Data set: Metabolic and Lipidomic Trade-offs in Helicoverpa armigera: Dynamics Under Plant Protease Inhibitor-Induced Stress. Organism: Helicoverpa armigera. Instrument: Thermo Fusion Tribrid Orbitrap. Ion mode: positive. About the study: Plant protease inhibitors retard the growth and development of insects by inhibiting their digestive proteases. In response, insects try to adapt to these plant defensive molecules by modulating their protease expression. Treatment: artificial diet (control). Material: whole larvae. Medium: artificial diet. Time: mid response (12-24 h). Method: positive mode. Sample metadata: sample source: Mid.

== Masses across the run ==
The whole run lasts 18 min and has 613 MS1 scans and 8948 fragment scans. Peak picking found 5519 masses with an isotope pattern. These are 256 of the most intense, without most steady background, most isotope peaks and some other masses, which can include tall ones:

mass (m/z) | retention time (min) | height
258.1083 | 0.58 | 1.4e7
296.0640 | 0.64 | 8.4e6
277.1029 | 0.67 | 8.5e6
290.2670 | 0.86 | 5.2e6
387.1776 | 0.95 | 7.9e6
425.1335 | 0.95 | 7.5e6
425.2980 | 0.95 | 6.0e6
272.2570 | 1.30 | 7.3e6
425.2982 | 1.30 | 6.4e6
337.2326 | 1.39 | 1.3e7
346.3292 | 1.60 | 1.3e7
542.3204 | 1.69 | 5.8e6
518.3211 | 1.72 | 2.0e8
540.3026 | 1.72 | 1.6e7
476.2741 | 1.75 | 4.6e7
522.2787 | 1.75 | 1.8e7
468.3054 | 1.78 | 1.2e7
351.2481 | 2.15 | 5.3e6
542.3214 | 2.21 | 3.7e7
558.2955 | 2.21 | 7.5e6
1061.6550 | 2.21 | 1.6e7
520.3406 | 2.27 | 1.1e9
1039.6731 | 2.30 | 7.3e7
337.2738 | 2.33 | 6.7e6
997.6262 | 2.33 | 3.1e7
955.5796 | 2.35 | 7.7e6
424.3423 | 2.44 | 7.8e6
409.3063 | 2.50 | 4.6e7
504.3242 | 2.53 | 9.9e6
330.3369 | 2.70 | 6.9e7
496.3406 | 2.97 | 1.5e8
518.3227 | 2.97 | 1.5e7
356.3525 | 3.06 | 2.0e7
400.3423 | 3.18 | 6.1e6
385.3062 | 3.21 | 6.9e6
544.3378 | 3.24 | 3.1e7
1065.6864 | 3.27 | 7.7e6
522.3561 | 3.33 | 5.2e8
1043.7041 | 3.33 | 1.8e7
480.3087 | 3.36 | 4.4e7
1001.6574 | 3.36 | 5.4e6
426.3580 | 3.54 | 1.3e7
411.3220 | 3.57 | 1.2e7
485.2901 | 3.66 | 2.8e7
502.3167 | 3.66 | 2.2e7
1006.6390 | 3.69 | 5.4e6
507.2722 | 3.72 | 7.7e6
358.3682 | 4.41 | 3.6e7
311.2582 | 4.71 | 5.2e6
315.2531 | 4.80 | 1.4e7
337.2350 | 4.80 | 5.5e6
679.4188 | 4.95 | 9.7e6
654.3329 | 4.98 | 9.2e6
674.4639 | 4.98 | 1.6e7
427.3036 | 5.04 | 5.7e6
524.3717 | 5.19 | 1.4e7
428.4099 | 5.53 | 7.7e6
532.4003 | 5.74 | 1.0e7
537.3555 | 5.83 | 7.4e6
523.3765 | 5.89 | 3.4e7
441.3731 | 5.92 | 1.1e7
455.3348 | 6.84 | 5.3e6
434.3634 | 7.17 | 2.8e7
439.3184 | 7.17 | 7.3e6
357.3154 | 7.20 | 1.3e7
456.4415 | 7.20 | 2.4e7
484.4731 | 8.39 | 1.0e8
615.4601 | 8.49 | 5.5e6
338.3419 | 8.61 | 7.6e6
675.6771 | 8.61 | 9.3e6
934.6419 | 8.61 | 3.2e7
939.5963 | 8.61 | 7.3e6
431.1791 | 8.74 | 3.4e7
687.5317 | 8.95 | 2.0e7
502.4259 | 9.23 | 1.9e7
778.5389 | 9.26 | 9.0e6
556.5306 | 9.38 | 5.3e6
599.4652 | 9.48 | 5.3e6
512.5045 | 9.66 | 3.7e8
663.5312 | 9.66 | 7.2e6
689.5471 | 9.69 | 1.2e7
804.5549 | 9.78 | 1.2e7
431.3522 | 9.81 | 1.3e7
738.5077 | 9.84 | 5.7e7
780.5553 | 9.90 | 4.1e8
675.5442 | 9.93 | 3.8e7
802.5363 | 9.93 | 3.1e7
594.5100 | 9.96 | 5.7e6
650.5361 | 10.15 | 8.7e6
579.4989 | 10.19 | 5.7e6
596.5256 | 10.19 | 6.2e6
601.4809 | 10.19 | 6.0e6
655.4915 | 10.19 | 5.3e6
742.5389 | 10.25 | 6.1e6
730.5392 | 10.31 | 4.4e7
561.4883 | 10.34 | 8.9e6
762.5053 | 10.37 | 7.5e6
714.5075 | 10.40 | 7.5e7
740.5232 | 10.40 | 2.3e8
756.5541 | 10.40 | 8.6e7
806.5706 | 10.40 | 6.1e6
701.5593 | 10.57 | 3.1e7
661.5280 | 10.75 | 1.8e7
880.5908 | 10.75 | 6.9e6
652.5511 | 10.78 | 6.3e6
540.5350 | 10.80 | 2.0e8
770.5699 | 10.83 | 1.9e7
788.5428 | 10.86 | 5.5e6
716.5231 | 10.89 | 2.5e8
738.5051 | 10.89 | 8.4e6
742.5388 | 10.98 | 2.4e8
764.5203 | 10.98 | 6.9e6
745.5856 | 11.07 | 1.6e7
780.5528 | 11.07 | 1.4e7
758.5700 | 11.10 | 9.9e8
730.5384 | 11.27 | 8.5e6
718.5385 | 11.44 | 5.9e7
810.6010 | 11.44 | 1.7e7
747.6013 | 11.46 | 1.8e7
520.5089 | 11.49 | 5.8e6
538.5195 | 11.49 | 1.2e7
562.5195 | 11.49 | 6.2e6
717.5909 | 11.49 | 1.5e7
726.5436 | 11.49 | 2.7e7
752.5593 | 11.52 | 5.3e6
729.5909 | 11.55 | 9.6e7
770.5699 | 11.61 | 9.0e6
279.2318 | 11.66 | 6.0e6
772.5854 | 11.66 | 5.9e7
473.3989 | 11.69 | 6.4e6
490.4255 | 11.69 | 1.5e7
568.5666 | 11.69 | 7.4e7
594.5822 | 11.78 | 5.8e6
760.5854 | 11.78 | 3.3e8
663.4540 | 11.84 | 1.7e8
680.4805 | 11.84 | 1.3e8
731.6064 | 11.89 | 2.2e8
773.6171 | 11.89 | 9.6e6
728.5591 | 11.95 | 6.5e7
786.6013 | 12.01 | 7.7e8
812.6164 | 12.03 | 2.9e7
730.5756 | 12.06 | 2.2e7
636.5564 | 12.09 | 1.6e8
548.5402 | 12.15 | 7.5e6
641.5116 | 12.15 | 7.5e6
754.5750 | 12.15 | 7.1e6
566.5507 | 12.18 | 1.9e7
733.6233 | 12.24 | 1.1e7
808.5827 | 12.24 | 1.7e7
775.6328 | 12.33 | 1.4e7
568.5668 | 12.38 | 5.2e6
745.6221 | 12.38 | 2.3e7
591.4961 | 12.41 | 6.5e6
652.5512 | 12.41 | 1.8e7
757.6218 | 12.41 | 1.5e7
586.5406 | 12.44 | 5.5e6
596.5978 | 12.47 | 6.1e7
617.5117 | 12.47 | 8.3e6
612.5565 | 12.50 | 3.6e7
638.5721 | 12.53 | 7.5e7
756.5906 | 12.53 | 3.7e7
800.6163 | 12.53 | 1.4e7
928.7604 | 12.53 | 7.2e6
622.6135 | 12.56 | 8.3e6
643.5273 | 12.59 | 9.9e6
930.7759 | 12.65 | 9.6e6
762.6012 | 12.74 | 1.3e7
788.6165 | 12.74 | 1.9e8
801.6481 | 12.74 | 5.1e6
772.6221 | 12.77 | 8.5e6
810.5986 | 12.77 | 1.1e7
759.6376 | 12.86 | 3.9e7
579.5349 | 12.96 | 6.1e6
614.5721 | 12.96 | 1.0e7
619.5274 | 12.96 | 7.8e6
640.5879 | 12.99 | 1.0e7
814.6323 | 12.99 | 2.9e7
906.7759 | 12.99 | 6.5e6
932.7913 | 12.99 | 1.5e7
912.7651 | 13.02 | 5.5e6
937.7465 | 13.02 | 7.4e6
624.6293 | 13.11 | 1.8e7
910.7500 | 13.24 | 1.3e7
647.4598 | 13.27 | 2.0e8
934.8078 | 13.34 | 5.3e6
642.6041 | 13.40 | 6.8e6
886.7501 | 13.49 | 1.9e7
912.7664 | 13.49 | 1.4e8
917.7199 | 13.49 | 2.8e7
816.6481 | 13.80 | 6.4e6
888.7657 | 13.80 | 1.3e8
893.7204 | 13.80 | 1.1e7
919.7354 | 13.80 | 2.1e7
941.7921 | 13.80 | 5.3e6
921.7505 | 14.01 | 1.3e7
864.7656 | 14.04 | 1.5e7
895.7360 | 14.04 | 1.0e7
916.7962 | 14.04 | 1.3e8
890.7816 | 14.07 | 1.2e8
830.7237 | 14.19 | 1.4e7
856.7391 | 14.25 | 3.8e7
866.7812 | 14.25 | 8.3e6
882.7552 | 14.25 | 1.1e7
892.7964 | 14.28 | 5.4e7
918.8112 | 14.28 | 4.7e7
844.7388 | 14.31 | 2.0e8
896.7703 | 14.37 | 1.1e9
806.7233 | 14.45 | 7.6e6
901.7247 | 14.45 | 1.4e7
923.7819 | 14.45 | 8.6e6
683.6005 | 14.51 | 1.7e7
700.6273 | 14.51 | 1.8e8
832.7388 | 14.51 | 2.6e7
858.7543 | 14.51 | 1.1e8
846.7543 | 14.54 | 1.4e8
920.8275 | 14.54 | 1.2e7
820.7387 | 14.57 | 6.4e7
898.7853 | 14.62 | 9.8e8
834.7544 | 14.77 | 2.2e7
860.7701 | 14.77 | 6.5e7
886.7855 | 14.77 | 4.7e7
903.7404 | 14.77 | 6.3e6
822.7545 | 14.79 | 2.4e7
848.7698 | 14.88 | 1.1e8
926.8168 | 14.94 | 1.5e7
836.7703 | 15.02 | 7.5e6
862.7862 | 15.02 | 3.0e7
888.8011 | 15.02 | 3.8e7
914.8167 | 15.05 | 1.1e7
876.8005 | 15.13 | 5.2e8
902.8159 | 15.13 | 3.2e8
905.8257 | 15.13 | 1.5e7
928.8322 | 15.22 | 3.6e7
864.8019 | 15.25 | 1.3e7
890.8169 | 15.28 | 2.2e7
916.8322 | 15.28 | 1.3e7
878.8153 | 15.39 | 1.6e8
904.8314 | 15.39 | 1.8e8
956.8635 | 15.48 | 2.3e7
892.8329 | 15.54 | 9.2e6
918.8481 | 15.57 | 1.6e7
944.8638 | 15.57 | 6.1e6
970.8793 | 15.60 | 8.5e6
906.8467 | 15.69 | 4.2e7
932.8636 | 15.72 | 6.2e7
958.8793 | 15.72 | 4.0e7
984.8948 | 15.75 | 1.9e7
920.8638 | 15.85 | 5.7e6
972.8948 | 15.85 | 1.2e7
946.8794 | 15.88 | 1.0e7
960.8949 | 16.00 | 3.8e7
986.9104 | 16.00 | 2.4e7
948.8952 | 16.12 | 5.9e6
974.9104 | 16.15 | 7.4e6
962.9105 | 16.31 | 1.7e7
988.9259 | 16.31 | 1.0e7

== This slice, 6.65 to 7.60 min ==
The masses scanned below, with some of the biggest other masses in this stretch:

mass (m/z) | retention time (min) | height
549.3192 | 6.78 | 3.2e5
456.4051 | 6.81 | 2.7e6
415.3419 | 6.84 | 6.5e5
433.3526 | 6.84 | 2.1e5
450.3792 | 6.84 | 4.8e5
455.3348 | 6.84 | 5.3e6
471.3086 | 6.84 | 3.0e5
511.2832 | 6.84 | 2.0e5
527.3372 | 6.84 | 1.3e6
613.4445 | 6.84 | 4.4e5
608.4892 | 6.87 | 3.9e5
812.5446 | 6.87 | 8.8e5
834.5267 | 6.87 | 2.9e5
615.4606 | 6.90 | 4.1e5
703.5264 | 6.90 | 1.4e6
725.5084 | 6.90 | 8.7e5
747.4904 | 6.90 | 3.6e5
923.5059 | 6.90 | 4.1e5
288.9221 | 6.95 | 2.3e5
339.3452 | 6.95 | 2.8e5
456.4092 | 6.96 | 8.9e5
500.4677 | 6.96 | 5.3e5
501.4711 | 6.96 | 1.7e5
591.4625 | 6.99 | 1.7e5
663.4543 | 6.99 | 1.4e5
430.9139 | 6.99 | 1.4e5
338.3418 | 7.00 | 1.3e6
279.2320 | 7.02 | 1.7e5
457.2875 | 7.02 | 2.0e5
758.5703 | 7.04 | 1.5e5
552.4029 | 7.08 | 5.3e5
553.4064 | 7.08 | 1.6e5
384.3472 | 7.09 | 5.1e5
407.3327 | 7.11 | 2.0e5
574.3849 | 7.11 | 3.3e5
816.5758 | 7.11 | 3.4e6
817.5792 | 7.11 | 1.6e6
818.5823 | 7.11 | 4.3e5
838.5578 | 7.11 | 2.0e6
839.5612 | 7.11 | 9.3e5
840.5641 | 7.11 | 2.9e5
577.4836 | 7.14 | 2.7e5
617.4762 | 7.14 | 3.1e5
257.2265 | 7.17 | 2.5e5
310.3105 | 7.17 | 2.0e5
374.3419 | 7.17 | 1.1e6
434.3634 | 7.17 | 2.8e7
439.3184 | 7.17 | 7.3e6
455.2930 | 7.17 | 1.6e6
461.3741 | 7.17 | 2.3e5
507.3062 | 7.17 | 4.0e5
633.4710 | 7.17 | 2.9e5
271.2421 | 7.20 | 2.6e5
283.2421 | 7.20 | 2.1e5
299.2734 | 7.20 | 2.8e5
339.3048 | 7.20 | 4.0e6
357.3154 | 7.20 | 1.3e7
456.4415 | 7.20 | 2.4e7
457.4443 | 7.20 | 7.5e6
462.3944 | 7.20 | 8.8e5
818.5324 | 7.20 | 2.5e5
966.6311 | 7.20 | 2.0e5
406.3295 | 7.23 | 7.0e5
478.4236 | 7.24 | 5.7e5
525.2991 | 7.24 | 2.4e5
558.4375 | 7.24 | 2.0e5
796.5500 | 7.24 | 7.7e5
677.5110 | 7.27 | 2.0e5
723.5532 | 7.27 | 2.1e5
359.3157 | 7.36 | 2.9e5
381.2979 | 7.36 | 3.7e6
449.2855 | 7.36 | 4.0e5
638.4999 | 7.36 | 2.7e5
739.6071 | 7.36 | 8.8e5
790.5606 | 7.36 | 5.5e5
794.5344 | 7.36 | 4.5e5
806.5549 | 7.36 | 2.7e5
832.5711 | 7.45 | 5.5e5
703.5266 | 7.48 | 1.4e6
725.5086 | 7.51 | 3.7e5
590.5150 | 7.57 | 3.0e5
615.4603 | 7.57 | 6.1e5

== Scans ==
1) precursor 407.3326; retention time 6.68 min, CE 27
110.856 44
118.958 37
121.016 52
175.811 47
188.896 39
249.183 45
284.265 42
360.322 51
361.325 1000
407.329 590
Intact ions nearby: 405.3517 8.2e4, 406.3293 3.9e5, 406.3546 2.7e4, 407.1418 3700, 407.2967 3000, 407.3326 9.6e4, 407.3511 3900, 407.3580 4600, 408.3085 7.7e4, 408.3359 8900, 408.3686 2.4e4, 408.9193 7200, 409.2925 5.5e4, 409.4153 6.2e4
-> The ion is C23H45NNaO3+. The selected precursor is its M+1 isotope peak.

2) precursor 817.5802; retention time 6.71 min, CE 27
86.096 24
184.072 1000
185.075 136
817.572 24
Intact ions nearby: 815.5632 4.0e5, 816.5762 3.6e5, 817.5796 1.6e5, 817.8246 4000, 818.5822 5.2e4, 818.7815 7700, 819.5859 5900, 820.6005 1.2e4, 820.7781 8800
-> Probably PC 36:3;O2, C44H82NO10P, as [M+H]+. The selected precursor is its M+1 isotope peak. Estimated probability 0.74.

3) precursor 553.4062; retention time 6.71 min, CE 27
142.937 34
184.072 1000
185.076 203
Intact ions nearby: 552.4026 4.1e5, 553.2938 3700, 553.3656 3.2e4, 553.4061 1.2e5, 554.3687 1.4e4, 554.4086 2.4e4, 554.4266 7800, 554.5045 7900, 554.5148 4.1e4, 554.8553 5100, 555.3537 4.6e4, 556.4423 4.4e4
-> Probably LPC 20:0 or its isomer PC O-20:0, C28H58NO7P, as [M+H]+. The selected precursor is its M+1 isotope peak. Estimated probability 0.78.

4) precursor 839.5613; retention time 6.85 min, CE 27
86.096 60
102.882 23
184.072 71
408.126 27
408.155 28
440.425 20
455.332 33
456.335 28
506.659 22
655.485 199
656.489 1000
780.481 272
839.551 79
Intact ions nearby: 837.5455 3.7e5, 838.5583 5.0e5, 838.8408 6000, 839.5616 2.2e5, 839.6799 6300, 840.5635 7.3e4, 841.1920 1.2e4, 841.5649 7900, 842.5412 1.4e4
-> Mass differences fit C3H9N to 780.481. Small ions: 86.096 C5H12N+.

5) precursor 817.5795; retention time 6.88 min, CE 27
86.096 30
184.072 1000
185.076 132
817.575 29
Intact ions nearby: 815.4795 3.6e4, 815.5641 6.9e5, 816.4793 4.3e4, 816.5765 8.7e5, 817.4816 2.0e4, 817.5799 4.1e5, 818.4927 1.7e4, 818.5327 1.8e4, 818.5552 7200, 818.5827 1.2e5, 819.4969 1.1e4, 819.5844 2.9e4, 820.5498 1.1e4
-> Probably PC 36:3;O2, C44H82NO10P, as [M+H]+. The selected precursor is its M+1 isotope peak. Estimated probability 0.82.

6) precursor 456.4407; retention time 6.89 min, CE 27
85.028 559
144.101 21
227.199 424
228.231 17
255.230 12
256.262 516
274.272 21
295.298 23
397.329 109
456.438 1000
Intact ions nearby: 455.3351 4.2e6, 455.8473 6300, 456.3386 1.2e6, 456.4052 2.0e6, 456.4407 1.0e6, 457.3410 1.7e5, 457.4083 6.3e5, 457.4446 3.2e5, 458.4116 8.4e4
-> Best ion formula, uncertain: C28H58NO3+. Estimated probability 0.66. The spectrum may be mixed.
Peak formulas, by exact mass: m/z 456.438 C28H58NO3+ precursor; m/z 295.298 C20H39O+; m/z 256.262 C16H34NO+; m/z 227.199 C14H27O2+; m/z 85.028 C4H5O2+

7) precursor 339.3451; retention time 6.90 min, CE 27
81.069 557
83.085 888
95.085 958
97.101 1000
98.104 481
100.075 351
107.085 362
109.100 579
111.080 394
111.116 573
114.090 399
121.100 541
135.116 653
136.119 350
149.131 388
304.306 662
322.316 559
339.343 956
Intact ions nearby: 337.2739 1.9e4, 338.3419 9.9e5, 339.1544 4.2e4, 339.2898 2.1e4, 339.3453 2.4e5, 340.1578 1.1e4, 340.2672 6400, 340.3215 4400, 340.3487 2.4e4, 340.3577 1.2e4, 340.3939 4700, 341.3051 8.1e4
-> A weak lead: FA 22:1 amide, C22H43NO, [M+H]+. The selected precursor is its M+1 isotope peak. Estimated probability 0.91.

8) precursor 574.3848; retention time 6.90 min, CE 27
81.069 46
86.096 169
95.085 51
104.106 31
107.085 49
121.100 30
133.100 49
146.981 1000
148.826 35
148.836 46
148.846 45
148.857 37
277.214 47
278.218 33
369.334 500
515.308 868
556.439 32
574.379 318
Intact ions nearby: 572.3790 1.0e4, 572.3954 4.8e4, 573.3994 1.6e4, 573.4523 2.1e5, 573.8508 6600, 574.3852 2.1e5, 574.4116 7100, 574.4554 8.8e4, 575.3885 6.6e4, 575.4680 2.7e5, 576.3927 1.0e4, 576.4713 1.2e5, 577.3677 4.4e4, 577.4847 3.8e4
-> Likely formula C28H58NO7P ([M+Na]+, ion C28H58NNaO7P+). Estimated probability 0.85. Class: Glycerophospholipids.
Peak formulas, by exact mass: m/z 574.379 C28H58NNaO7P+ precursor; m/z 515.308 C25H49NaO7P+ (loss of C3H9N); m/z 369.334 C23H45O3+; m/z 277.214 C18H29O2+; m/z 146.981 C2H5NaO4P+; m/z 133.100 C10H13+; m/z 107.085 C8H11+; m/z 95.085 C7H11+; m/z 86.096 C5H12N+; m/z 81.069 C6H9+
Candidates for C28H58NO7P [M+Na]+, with the chance of each: CC(C)CCCCCCCCCCCCCC(C)CC(=O)OCC(O)COP(=O)([O-])OCC[N+](C)(C)C, p=25%; CCCCCCCCCCCCCCCCOC(C)(C)C(COP(=O)([O-])OCC[N+](C)(C)C)OC(C)=O, p=8%; other, p=67%

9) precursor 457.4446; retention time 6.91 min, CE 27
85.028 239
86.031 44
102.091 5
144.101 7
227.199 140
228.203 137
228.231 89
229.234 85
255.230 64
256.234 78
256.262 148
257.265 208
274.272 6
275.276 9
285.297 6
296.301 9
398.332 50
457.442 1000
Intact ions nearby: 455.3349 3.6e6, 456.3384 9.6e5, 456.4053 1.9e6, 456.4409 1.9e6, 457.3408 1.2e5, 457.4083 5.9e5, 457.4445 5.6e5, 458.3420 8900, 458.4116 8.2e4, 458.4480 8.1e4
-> Best ion formula, uncertain: C28H58NO3+. The selected precursor is its M+1 isotope peak. Estimated probability 0.81. The spectrum may be mixed.

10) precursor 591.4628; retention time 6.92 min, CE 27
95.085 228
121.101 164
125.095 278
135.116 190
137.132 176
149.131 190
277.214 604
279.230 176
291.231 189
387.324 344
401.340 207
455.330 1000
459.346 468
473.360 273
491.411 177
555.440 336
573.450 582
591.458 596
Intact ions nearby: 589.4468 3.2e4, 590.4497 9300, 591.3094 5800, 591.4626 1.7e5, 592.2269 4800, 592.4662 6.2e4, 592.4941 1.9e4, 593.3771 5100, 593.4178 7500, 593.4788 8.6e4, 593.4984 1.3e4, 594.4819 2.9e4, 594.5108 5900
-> Best ion formula, uncertain: C36H63O6+. Estimated probability 0.88.
Peak formulas, by exact mass: m/z 591.458 C36H63O6+ precursor; m/z 573.450 C36H61O5+ (loss of H2O); m/z 555.440 C36H59O4+ (loss of 2 H2O); m/z 473.360 C30H49O4+; m/z 459.346 C29H47O4+; m/z 401.340 C27H45O2+; m/z 387.324 C26H43O2+; m/z 291.231 C19H31O2+; m/z 279.230 C18H31O2+; m/z 277.214 C18H29O2+; m/z 149.131 C11H17+; m/z 137.132 C10H17+; m/z 135.116 C10H15+; m/z 125.095 C8H13O+; m/z 121.101 C9H13+; m/z 95.085 C7H11+

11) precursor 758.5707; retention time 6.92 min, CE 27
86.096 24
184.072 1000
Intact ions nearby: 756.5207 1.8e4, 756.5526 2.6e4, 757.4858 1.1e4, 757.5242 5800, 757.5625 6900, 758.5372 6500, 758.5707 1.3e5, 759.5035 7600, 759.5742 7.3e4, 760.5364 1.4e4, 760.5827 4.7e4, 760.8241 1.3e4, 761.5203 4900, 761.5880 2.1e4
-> PC 34:2, C42H80NO8P, [M+H]+; phosphatidylcholine by its class-specific fragments.
Peak formulas, by exact mass: m/z 184.072 C5H15NO4P+

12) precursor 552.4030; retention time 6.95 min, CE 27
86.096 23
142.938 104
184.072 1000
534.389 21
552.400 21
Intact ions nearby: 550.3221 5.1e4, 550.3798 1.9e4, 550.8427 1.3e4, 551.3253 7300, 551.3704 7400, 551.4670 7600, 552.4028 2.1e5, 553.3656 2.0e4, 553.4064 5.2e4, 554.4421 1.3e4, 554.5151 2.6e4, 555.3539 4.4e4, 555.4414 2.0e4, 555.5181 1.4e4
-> Elutes with scan 8, and together they fit one molecule, C28H58NO7P, as [M+Na]+ there and [M+H]+ here. Probably PC O-20:0, C28H58NO7P, as [M+H]+. Estimated probability 0.79.
Peak formulas, by exact mass: m/z 552.400 C28H59NO7P+ precursor; m/z 184.072 C5H15NO4P+

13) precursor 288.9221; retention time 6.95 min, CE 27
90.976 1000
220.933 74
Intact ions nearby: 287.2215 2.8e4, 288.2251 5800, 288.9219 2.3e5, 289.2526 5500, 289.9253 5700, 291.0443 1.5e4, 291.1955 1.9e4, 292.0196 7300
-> Likely inorganic or metal-containing ion. Estimated probability 0.65.

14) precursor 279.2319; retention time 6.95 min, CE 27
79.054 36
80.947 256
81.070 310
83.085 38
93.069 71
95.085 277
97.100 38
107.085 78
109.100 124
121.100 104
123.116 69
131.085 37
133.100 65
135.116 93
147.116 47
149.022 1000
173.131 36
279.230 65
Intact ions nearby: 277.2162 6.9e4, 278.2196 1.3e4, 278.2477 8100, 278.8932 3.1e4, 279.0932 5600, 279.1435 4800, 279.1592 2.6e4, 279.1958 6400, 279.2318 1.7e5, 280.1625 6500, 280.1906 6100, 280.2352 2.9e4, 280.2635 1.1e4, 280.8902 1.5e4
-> The ion is C18H31O2+. Much of the strong signal is not assigned to this ion.

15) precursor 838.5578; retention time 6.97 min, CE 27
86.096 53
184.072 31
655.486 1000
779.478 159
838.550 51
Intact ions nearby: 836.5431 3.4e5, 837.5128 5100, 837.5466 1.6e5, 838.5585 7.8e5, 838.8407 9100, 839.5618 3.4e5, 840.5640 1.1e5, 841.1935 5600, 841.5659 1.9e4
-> Probably PC 36:3;O2, C44H82NO10P, as [M+Na]+. This ion alone may not settle the call. Estimated probability 0.82.
Peak formulas, by exact mass: m/z 838.550 C44H82NNaO10P+ precursor; m/z 779.478 C41H73NaO10P+ (loss of C3H9N); m/z 86.096 C5H12N+

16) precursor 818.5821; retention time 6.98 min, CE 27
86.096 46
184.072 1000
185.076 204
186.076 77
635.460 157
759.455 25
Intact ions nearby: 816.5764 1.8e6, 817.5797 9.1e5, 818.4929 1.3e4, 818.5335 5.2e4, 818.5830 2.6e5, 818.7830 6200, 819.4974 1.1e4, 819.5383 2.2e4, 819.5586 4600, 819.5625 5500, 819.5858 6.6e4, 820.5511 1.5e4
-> Probably PC 36:3;O2, C44H82NO10P, as [M+H]+. The selected precursor is its M+2 isotope peak. Estimated probability 0.79.

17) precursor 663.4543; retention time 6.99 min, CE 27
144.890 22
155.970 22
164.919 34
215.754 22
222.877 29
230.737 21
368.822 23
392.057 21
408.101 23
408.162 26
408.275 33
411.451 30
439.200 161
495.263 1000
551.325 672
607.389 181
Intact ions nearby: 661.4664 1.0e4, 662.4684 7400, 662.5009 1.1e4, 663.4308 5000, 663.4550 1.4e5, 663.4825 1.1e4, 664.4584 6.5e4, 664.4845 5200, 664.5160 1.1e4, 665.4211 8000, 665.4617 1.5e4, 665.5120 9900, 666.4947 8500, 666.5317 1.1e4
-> Likely Tris(2,4-di-tert-butylphenyl)phosphate, CC(C)(C)c1ccc(OP(=O)(Oc2ccc(C(C)(C)C)cc2C(C)(C)C)Oc2ccc(C(C)(C)C)cc2C(C)(C)C)c(C(C)(C)C)c1 or a close isomer (C42H63O4P, [M+H]+). Estimated probability 0.75. Class: Organic phosphoric acids and derivatives.
Peak formulas, by exact mass: m/z 607.389 C38H56O4P+ (loss of C4H8); m/z 551.325 C34H48O4P+; m/z 495.263 C30H40O4P+; m/z 439.200 C26H32O4P+
Candidates for C42H63O4P [M+H]+, with the chance of each: Tris(2,4-di-tert-butylphenyl)phosphate, CC(C)(C)c1ccc(OP(=O)(Oc2ccc(C(C)(C)C)cc2C(C)(C)C)Oc2ccc(C(C)(C)C)cc2C(C)(C)C)c(C(C)(C)C)c1, p=40%; tris(3,5-ditert-butylphenyl) phosphate, CC(C)(C)c1cc(OP(=O)(Oc2cc(C(C)(C)C)cc(C(C)(C)C)c2)Oc2cc(C(C)(C)C)cc(C(C)(C)C)c2)cc(C(C)(C)C)c1, p=4%; other, p=56%

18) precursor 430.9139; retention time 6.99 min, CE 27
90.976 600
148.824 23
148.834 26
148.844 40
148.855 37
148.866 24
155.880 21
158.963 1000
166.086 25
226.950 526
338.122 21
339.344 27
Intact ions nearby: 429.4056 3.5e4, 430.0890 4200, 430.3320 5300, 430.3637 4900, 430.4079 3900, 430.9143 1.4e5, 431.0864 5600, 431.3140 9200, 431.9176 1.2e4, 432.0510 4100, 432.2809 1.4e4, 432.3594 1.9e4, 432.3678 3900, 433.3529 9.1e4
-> Likely salt cluster ion. Estimated probability 0.84.

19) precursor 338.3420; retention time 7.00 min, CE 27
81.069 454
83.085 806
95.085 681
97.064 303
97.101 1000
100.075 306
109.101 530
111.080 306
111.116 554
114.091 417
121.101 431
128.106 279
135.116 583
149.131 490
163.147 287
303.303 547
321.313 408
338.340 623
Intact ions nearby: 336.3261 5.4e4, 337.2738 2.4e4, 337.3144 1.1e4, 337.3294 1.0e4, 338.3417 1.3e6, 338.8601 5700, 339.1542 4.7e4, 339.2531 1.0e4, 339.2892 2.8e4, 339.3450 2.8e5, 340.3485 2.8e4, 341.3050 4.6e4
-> The ion is C22H44NO+. Estimated probability 1.00. Class: Fatty Acyls. Possibly formed in the source.
Peak formulas, by exact mass: m/z 338.340 C22H44NO+ precursor; m/z 321.313 C22H41O+ (loss of NH3); m/z 303.303 C22H39+ (loss of H2O + NH3); m/z 163.147 C12H19+; m/z 149.131 C11H17+; m/z 135.116 C10H15+; m/z 128.106 C7H14NO+; m/z 121.101 C9H13+; m/z 114.091 C6H12NO+; m/z 111.116 C8H15+; m/z 111.080 C7H11O+; m/z 109.101 C8H13+; m/z 100.075 C5H10NO+; m/z 97.101 C7H13+; m/z 97.064 C6H9O+; m/z 95.085 C7H11+; m/z 83.085 C6H11+; m/z 81.069 C6H9+

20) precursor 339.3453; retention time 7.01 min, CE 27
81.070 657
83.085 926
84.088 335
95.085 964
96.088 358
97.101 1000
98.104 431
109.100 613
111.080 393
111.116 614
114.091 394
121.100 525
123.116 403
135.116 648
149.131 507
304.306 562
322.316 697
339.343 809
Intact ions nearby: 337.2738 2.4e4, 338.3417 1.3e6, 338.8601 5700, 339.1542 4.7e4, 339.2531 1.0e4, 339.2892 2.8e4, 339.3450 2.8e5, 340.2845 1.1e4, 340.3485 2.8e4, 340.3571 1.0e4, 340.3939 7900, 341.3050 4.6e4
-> A weak lead: FA 22:1 amide, C22H43NO, [M+H]+. The selected precursor is its M+1 isotope peak. Estimated probability 0.91.

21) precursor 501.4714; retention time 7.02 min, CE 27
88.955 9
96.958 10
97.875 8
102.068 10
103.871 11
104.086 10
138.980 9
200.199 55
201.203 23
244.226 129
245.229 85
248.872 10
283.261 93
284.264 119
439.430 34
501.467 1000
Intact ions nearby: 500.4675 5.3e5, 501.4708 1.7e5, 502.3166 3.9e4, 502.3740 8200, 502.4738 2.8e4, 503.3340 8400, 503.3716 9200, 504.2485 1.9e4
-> Best ion formula, uncertain: C30H62NO4+. The selected precursor is its M+1 isotope peak. Estimated probability 0.73.

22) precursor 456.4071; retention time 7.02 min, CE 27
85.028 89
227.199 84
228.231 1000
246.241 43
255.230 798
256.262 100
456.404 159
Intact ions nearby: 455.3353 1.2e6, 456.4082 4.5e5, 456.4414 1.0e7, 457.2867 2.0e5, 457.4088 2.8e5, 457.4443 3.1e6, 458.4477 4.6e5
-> Best ion formula, uncertain: C27H54NO4+. This scan alone may not settle the call. Estimated probability 0.66. The spectrum may be mixed.
Peak formulas, by exact mass: m/z 456.404 C27H54NO4+ precursor; m/z 256.262 C16H34NO+; m/z 255.230 C16H31O2+; m/z 246.241 C14H32NO2+; m/z 228.231 C14H30NO+; m/z 227.199 C14H27O2+; m/z 85.028 C4H5O2+

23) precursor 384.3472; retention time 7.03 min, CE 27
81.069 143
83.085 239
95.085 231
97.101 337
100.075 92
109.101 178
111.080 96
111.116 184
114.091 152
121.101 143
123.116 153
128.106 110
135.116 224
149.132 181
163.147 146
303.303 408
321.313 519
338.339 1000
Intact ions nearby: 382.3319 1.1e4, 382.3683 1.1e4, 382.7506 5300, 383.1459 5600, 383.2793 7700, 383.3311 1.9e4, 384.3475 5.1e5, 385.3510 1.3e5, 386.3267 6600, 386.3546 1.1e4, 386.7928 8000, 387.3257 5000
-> Likely formula C23H45NO3 ([M+H]+, ion C23H46NO3+). Estimated probability 0.93.
Peak formulas, by exact mass: m/z 338.339 C22H44NO+ (loss of CH2O2); m/z 321.313 C22H41O+ (loss of CH5NO2); m/z 303.303 C22H39+; m/z 163.147 C12H19+; m/z 149.132 C11H17+; m/z 135.116 C10H15+; m/z 128.106 C7H14NO+; m/z 123.116 C9H15+; m/z 121.101 C9H13+; m/z 114.091 C6H12NO+; m/z 111.116 C8H15+; m/z 111.080 C7H11O+; m/z 109.101 C8H13+; m/z 100.075 C5H10NO+; m/z 97.101 C7H13+; m/z 95.085 C7H11+; m/z 83.085 C6H11+; m/z 81.069 C6H9+
Candidates for C23H45NO3 [M+H]+, with the chance of each: 23-amino-23-oxotricosanoic acid, NC(=O)CCCCCCCCCCCCCCCCCCCCCC(=O)O, p=13%; other, p=87%

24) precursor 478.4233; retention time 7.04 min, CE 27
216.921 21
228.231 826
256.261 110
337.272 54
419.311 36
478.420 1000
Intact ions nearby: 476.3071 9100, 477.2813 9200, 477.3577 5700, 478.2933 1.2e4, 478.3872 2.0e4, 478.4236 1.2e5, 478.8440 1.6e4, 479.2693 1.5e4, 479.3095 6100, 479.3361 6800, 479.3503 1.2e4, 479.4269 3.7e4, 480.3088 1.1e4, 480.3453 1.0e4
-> Best ion formula, uncertain: C28H57NNaO3+. This ion alone may not settle the call. Estimated probability 0.70.
Peak formulas, by exact mass: m/z 478.420 C28H57NNaO3+ precursor; m/z 256.261 C16H34NO+; m/z 228.231 C14H30NO+

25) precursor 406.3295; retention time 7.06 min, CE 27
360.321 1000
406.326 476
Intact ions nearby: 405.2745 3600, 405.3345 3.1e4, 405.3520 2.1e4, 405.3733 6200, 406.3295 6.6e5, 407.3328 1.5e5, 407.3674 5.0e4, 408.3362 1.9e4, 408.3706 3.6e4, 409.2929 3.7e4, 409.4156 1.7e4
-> Likely formula C23H45NO3 ([M+Na]+, ion C23H45NNaO3+). This ion alone may not settle the call. Estimated probability 0.86.
Peak formulas, by exact mass: m/z 406.326 C23H45NNaO3+ precursor; m/z 360.321 C22H43NNaO+ (loss of CH2O2)

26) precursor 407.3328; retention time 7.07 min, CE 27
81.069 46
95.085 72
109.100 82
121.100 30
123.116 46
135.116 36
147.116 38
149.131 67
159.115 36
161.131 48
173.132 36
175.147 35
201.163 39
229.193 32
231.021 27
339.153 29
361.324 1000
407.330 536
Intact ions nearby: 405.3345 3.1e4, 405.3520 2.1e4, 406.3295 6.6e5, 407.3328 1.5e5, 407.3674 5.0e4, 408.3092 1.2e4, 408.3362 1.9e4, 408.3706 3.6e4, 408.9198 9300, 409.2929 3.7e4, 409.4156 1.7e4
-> Mass differences fit CH2O2 to 361.324. Small ions: 149.131 C11H17+, 109.100 C8H13+, 95.085 C7H11+.

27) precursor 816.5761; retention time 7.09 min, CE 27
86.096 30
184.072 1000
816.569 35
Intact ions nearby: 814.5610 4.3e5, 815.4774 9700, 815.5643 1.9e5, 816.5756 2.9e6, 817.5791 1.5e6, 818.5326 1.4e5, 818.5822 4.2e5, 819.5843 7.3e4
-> Elutes with scan 15, and the two masses fit one molecule, C44H82NO10P, as [M+Na]+ there and [M+H]+ here. Probably PC 36:3;O2, C44H82NO10P, as [M+H]+. Estimated probability 0.88.
Peak formulas, by exact mass: m/z 816.569 C44H83NO10P+ precursor; m/z 184.072 C5H15NO4P+

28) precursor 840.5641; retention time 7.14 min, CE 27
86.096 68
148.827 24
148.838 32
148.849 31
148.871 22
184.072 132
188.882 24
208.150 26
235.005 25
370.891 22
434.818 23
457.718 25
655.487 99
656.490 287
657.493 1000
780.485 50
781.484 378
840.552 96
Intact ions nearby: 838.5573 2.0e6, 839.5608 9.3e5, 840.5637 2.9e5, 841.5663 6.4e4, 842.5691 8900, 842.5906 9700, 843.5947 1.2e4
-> Mass differences fit C3H9N to 781.484. Small ions: 86.096 C5H12N+.

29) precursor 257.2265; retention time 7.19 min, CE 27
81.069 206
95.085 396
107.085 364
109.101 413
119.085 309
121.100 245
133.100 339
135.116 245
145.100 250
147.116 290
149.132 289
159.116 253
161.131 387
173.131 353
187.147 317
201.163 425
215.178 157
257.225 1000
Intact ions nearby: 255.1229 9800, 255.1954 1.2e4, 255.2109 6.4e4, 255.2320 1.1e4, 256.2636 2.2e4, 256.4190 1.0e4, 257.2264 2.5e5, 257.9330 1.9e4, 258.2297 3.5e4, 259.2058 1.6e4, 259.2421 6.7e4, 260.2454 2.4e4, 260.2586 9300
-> The ion is C19H29+. Estimated probability 1.00.
Peak formulas, by exact mass: m/z 257.225 C19H29+ precursor; m/z 215.178 C16H23+ (loss of C3H6); m/z 201.163 C15H21+ (loss of C4H8); m/z 187.147 C14H19+ (loss of C5H10); m/z 173.131 C13H17+ (loss of C6H12); m/z 161.131 C12H17+ (loss of C7H12); m/z 159.116 C12H15+ (loss of C7H14); m/z 149.132 C11H17+; m/z 147.116 C11H15+; m/z 145.100 C11H13+; m/z 135.116 C10H15+; m/z 133.100 C10H13+; m/z 121.100 C9H13+; m/z 119.085 C9H11+; m/z 109.101 C8H13+; m/z 107.085 C8H11+; m/z 95.085 C7H11+; m/z 81.069 C6H9+

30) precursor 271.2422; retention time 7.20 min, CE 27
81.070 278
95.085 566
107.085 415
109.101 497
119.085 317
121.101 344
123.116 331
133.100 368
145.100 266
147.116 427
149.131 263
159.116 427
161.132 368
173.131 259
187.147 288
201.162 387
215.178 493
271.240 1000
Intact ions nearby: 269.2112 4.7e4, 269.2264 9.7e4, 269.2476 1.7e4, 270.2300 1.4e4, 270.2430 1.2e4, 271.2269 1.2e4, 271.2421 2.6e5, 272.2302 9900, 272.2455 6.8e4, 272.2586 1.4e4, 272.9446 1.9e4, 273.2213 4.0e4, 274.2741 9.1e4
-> The ion is C20H31+. Estimated probability 1.00.
Peak formulas, by exact mass: m/z 271.240 C20H31+ precursor; m/z 215.178 C16H23+ (loss of C4H8); m/z 201.162 C15H21+ (loss of C5H10); m/z 187.147 C14H19+ (loss of C6H12); m/z 173.131 C13H17+ (loss of C7H14); m/z 161.132 C12H17+; m/z 159.116 C12H15+; m/z 149.131 C11H17+; m/z 147.116 C11H15+; m/z 145.100 C11H13+; m/z 133.100 C10H13+; m/z 123.116 C9H15+; m/z 121.101 C9H13+; m/z 119.085 C9H11+; m/z 109.101 C8H13+; m/z 107.085 C8H11+; m/z 95.085 C7H11+; m/z 81.070 C6H9+

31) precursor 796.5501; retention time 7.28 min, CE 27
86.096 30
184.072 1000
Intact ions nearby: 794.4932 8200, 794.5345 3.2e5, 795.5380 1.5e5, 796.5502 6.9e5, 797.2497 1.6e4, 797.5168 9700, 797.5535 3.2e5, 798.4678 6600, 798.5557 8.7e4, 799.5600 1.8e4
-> Likely formula C44H78NO9P ([M+H]+, ion C44H79NO9P+). Estimated probability 0.78. Class: Glycerophospholipids.
Peak formulas, by exact mass: m/z 184.072 C5H15NO4P+

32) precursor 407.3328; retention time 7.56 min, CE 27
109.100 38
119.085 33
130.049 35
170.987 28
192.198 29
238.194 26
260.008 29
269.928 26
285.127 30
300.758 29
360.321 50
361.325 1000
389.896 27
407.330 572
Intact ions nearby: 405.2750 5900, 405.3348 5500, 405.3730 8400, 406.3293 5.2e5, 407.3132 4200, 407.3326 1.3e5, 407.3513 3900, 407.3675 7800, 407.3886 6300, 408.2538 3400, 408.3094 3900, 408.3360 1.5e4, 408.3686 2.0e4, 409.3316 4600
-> The ion is C23H45NNaO3+. The selected precursor is its M+1 isotope peak.

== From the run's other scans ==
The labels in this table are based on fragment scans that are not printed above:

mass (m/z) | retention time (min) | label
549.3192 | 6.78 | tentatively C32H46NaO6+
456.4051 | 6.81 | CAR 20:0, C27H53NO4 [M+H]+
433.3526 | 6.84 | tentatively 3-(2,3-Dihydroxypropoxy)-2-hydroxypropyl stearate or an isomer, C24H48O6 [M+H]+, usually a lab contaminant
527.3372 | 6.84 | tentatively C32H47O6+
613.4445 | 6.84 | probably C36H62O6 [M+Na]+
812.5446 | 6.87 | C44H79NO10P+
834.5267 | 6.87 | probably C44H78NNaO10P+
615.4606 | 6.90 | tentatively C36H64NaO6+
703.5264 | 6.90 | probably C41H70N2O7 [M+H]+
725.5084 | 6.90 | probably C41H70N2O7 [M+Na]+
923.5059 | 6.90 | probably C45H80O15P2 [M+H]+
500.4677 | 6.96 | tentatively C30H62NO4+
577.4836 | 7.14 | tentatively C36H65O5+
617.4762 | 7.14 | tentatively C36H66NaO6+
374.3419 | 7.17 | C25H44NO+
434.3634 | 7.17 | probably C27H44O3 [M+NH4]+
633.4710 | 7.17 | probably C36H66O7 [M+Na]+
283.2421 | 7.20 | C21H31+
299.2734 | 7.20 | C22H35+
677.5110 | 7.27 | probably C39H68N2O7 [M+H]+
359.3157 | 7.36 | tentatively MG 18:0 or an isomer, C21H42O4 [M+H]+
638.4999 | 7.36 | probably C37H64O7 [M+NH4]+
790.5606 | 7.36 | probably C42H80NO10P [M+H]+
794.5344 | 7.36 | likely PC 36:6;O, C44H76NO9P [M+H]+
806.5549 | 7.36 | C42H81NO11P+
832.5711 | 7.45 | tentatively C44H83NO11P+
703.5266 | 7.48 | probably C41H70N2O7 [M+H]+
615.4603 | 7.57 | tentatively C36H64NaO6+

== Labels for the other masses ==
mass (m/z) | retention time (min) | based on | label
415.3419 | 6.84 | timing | probably [M+H-H2O]+ of the molecule that gives 433.3526 (C24H48O6), usually a lab contaminant
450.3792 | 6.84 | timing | probably [M+NH4]+ of the molecule that gives 433.3526 (C24H48O6), usually a lab contaminant
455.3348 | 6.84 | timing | probably [M+Na]+ of the molecule that gives 433.3526 (C24H48O6), usually a lab contaminant
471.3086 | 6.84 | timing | probably [M+K]+ of the molecule that gives 433.3526 (C24H48O6), usually a lab contaminant
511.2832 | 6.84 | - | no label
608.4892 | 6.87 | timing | probably [M+NH4]+ of the molecule that gives 613.4445 (C36H62O6)
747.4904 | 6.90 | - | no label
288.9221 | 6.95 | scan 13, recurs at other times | probably an inorganic or metal-containing ion (perhaps background, or a peak's tail)
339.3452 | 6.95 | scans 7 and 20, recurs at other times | perhaps an isotope peak of C22H44NO+ (perhaps background, or a peak's tail)
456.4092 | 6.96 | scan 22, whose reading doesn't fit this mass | no label
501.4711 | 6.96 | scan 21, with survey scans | probably an isotope peak of 500.4677
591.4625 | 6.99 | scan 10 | tentatively C36H63O6+
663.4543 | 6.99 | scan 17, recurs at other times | likely Tris(2,4-di-tert-butylphenyl)phosphate or an isomer, C42H63O4P [M+H]+, usually a lab contaminant (perhaps background, or a peak's tail)
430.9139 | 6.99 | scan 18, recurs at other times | probably a salt cluster ion (perhaps background, or a peak's tail)
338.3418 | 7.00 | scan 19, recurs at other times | C22H44NO+ (perhaps background, or a peak's tail)
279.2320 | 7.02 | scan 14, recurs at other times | probably C18H31O2+ (the spectrum may be mixed) (perhaps background, or a peak's tail)
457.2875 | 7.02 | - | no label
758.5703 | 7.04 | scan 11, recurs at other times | PC 34:2, C42H80NO8P [M+H]+ (perhaps background, or a peak's tail)
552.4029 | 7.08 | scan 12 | likely PC O-20:0, C28H58NO7P [M+H]+
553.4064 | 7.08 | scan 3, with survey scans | probably an isotope peak of 552.4029
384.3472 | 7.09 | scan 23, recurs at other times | probably C23H45NO3 [M+H]+ (perhaps background, or a peak's tail)
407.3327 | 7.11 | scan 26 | no label
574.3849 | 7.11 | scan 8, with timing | probably [M+Na]+ of the molecule that gives 552.4029 (likely PC O-20:0)
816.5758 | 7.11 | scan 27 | likely PC 36:3;O2, C44H82NO10P [M+H]+
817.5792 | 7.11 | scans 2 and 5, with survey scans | probably an isotope peak of 816.5758
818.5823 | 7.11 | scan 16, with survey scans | probably an isotope peak of 816.5758
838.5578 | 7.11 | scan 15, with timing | probably [M+Na]+ of the molecule that gives 816.5758 (likely PC 36:3;O2)
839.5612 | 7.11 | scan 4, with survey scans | probably an isotope peak of 838.5578
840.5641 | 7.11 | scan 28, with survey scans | probably an isotope peak of 838.5578
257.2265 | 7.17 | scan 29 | C19H29+
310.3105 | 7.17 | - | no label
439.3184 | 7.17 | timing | probably [M+Na]+ of the molecule that gives 434.3634 (C27H44O3)
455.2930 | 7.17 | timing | probably [M+K]+ of the molecule that gives 434.3634 (C27H44O3)
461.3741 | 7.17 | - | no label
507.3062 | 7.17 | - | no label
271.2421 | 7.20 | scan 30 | C20H31+
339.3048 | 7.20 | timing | probably [M+H-H2O]+ of the molecule that gives 374.3419 (C25H40O)
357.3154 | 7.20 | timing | probably [M+H]+ of the molecule that gives 374.3419 (C25H40O)
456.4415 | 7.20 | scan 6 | tentatively C28H58NO3+ (the spectrum may be mixed)
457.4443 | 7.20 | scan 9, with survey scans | probably an isotope peak of 456.4415
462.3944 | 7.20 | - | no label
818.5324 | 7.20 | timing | probably [M+Na]+ of the molecule that gives 796.5500 (C44H78NO9P)
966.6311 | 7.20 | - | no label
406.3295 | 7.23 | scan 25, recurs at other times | probably C23H45NO3 [M+Na]+ (perhaps background, or a peak's tail)
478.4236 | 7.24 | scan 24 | tentatively C28H57NNaO3+
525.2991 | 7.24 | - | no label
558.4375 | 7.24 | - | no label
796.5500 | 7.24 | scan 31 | probably C44H78NO9P [M+H]+
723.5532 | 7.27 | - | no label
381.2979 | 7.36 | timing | probably [M+Na]+ of the molecule that gives 359.3157 (tentatively MG 18:0 or an isomer)
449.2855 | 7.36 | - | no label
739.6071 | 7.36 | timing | probably [2M+Na]+ of the molecule that gives 359.3157 (tentatively MG 18:0 or an isomer)
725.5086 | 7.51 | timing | probably [M+Na]+ of the molecule that gives 703.5266 (C41H70N2O7)
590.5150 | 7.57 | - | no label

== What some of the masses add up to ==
- At 6.84 min, 5 masses probably come from one molecule, tentatively 3-(2,3-Dihydroxypropoxy)-2-hydroxypropyl stearate or an isomer (C24H48O6), usually a lab contaminant: 433.3526 [M+H]+, 455.3348 [M+Na]+, 450.3792 [M+NH4]+, 471.3086 [M+K]+ and 415.3419 [M+H-H2O]+.
- At 6.84 min, 2 masses probably come from one molecule, C36H62O6: 613.4445 [M+Na]+ and 608.4892 [M+NH4]+.
- At 7.08 min, 2 masses probably come from one molecule, likely PC O-20:0 (C28H58NO7P): 552.4029 [M+H]+ and 574.3849 [M+Na]+.
- At 7.11 min, 2 masses probably come from one molecule, likely PC 36:3;O2 (C44H82NO10P): 816.5758 [M+H]+ and 838.5578 [M+Na]+.
- At 7.17 min, 3 masses probably come from one molecule, C27H44O3: 434.3634 [M+NH4]+, 439.3184 [M+Na]+ and 455.2930 [M+K]+.
- At 7.17 min, 3 masses probably come from one molecule, C25H40O: 374.3419 [M+NH4]+, 357.3154 [M+H]+ and 339.3048 [M+H-H2O]+.
- At 7.24 min, 2 masses probably come from one molecule, C44H78NO9P: 796.5500 [M+H]+ and 818.5324 [M+Na]+.
- At 7.36 min, 3 masses probably come from one molecule, tentatively MG 18:0 or an isomer (C21H42O4): 359.3157 [M+H]+, 381.2979 [M+Na]+ and 739.6071 [2M+Na]+.
- At 7.48 min, 2 masses probably come from one molecule, C41H70N2O7: 703.5266 [M+H]+ and 725.5086 [M+Na]+.